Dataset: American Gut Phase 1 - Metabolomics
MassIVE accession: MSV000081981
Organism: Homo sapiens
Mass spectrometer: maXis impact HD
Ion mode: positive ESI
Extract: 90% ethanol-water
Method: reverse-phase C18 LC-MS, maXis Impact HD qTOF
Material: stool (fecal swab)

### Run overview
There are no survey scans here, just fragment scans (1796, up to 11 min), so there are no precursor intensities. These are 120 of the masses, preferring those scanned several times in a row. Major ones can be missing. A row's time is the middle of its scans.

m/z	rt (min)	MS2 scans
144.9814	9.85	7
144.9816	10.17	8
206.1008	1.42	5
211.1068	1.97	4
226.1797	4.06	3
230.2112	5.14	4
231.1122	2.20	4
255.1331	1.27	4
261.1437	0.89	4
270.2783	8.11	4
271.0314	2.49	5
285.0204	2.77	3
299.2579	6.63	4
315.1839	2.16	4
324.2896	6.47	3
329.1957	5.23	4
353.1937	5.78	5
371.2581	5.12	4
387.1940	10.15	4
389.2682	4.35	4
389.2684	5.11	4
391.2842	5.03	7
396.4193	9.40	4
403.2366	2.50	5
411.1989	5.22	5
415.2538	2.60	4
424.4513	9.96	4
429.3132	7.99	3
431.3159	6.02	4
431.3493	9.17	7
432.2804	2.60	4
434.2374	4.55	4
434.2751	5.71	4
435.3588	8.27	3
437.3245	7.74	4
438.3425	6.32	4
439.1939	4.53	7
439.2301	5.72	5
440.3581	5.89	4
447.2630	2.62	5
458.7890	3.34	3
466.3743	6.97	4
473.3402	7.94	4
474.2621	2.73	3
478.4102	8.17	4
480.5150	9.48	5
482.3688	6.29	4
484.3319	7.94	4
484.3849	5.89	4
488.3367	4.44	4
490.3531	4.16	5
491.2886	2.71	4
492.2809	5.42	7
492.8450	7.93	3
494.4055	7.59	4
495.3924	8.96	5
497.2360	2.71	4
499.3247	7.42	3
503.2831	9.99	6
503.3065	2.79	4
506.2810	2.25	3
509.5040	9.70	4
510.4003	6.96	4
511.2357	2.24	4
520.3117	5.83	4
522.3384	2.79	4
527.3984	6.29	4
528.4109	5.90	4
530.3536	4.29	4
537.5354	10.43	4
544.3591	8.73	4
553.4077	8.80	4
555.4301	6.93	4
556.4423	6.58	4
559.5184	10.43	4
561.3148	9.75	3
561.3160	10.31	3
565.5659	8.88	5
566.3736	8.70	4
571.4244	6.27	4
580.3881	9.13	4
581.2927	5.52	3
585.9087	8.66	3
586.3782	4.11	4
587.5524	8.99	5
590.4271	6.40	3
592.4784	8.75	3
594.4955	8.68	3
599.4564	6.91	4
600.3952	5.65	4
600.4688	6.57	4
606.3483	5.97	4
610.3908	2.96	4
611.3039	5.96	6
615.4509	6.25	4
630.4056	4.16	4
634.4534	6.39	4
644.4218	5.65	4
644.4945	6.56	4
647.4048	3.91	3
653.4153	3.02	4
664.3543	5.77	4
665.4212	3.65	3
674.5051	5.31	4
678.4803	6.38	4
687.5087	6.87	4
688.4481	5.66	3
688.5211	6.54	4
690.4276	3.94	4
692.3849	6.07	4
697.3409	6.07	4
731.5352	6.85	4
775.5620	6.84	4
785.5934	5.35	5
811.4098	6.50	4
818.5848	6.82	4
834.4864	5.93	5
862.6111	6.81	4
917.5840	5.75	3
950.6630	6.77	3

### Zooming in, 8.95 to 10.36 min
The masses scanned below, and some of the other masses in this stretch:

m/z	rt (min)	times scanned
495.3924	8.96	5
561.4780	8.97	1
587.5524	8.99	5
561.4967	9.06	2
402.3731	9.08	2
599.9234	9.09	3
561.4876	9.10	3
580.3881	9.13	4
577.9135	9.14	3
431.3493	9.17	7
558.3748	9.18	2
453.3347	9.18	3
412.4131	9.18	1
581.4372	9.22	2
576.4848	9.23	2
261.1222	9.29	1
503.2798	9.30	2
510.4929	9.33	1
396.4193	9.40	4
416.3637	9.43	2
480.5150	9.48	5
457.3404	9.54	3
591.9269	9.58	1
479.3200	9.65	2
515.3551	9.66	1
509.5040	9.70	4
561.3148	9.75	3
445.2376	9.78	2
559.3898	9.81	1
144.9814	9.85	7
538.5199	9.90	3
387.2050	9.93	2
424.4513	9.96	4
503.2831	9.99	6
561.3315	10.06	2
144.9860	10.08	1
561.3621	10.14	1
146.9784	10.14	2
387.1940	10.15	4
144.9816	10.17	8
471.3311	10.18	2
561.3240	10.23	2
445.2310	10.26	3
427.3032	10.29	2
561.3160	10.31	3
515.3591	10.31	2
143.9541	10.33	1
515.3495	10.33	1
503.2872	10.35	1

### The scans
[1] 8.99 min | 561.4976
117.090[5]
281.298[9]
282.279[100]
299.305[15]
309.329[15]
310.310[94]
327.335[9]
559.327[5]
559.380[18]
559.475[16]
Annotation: Formula candidates: C35H65N2O3+, score 0.44. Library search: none.

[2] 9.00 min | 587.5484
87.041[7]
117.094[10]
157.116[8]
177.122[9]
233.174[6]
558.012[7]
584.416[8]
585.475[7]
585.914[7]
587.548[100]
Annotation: Tentative composition C36H72N2NaO2+. This ion alone may not settle the call.

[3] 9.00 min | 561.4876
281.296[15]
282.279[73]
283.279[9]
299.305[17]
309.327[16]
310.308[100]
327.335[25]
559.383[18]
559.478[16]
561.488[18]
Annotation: Tentative composition C36H65O4+. A better scan would help confirm this. Much of the strong signal is not assigned to this ion.

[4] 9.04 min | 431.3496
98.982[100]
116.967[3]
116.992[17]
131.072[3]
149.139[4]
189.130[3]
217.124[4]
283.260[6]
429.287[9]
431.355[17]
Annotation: Tentative composition C28H47O3+. A better scan would help confirm this. Much of the strong signal is not assigned to this ion.

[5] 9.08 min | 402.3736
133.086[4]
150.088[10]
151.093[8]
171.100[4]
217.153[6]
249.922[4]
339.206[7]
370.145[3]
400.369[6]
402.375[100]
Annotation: Tentative composition C27H48NO+. A better scan would help confirm this.

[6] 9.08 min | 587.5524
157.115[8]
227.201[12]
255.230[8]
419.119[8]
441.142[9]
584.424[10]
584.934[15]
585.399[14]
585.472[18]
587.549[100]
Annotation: Tentative composition C36H72N2NaO2+. This ion alone may not settle the call.

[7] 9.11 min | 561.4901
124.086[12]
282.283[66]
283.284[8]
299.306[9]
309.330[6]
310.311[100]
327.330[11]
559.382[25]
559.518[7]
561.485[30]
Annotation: Tentative composition C36H65O4+. A better scan would help confirm this. Much of the strong signal is not assigned to this ion.

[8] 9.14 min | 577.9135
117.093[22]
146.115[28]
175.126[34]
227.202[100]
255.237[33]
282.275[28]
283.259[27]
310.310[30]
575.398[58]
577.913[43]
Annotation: Formula: undetermined. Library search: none.

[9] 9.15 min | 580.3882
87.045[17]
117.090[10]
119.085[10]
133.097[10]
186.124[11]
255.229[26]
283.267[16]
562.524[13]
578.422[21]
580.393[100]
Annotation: Low-mass fragments fit 119.085 C9H11+, 87.045 C4H7O2+. Formula: undetermined. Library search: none.

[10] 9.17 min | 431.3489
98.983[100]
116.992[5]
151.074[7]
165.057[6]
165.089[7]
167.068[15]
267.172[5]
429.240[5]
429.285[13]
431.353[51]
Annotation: Tentative composition C28H47O3+. A better scan would help confirm this. Much of the strong signal is not assigned to this ion.

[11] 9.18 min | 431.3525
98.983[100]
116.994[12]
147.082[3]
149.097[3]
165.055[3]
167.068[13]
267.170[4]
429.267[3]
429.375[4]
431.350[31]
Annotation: Tentative composition C28H47O3+. A better scan would help confirm this. Much of the strong signal is not assigned to this ion.

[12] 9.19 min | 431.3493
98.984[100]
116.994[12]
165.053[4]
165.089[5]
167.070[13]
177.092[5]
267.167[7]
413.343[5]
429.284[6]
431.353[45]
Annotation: Tentative composition C28H47O3+. A better scan would help confirm this. Much of the strong signal is not assigned to this ion.

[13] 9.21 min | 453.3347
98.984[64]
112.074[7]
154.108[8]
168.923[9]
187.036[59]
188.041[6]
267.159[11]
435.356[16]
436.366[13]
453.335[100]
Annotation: The ion is C30H45O3+. A better scan would help confirm this. Much of the strong signal is not assigned to this ion.

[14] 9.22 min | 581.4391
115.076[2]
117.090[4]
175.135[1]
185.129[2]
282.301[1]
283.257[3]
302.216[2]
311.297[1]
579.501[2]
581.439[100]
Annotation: Tentative composition C32H62NaO7+. This ion alone may not settle the call.

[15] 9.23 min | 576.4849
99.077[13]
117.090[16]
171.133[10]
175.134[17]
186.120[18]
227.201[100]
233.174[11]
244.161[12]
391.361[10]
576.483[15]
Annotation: Ion C32H66NO7+, likely [M+NH4]+ of C32H62O7; structure open. A better scan would help confirm this. Estimated probability 0.72.
Annotated peaks:
  m/z 576.483 precursor
  m/z 233.174 C12H25O4+
  m/z 227.201 C14H27O2+
  m/z 117.090 C6H13O2+
Ranked candidates for C32H62O7 [M+NH4]+:
  0.24 CCCCCCCCCCCC(=O)OCCOCCOCCOCCOC(=O)CCCCCCCCCCC
  0.76 not listed

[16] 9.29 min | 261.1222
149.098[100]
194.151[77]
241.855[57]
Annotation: Tentative composition C14H17N2O3+. A better scan would help confirm this.

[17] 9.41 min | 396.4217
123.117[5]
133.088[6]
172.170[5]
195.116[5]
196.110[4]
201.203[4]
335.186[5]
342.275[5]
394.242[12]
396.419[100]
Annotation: Tentative composition C26H54NO+. A better scan would help confirm this.

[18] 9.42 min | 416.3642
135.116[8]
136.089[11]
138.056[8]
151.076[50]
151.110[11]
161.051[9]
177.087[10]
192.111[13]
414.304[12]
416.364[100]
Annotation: Low-mass fragments fit 135.116 C10H15+. Formula: undetermined. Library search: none.

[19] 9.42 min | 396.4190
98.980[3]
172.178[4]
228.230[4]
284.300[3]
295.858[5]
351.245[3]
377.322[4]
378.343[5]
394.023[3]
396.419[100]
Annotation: Tentative composition C26H54NO+. A better scan would help confirm this.

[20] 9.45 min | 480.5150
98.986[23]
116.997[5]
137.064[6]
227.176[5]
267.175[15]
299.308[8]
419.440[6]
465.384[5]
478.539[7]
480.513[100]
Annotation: Tentative composition C32H66NO+. A better scan would help confirm this.

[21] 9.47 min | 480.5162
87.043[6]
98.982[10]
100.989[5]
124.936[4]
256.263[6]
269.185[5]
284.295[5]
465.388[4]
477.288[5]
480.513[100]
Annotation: Tentative composition C32H66NO+. A better scan would help confirm this.

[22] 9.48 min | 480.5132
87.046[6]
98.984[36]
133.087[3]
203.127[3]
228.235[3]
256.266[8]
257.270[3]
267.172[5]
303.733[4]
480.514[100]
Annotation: Tentative composition C32H66NO+. A better scan would help confirm this.

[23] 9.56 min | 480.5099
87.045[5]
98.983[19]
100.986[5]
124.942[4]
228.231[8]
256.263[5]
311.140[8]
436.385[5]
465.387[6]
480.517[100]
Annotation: Low-mass fragments fit 87.045 C4H7O2+. Formula: undetermined. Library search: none.

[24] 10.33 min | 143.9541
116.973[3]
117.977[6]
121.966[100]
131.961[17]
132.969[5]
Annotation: Reads as inorganic or metal-containing ion. Estimated probability 0.80.

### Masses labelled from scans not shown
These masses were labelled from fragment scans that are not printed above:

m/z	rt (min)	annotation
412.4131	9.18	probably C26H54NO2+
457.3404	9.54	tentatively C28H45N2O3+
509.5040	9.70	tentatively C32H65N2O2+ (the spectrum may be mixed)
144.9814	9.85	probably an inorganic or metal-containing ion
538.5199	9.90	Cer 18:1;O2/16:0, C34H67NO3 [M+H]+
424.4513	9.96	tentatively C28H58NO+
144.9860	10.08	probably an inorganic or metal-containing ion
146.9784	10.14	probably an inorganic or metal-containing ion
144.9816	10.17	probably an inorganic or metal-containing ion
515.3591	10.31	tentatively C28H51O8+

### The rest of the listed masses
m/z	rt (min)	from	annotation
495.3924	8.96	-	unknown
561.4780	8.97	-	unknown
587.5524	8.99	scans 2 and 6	tentatively C36H72N2NaO2+
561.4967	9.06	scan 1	unknown
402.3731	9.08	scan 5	tentatively C27H48NO+
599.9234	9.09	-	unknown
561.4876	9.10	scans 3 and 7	tentatively C36H65O4+ (the spectrum may be mixed)
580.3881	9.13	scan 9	unknown
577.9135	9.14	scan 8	unknown
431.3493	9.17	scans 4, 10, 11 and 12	tentatively C28H47O3+ (the spectrum may be mixed)
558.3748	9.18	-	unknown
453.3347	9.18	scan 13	probably C30H45O3+ (the spectrum may be mixed)
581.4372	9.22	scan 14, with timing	probably [M+Na]+ of the molecule that gives 576.4848 (C32H62O7)
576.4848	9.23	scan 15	probably C32H62O7 [M+NH4]+
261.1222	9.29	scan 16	tentatively C14H17N2O3+
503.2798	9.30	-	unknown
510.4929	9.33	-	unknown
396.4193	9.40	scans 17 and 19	tentatively C26H54NO+
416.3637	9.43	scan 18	unknown
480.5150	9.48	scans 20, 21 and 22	tentatively C32H66NO+
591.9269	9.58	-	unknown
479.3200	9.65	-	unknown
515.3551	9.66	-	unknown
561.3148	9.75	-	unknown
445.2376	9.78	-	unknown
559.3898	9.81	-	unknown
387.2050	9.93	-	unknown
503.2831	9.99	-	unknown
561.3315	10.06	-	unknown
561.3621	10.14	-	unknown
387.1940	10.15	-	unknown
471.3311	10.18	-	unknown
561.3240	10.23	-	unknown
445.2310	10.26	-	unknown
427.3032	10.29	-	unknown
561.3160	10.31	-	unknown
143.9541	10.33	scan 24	probably an inorganic or metal-containing ion
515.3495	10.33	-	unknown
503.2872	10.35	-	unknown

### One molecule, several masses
- At 9.23 min, 2 masses probably come from one molecule, C32H62O7: 576.4848 [M+NH4]+ and 581.4372 [M+Na]+.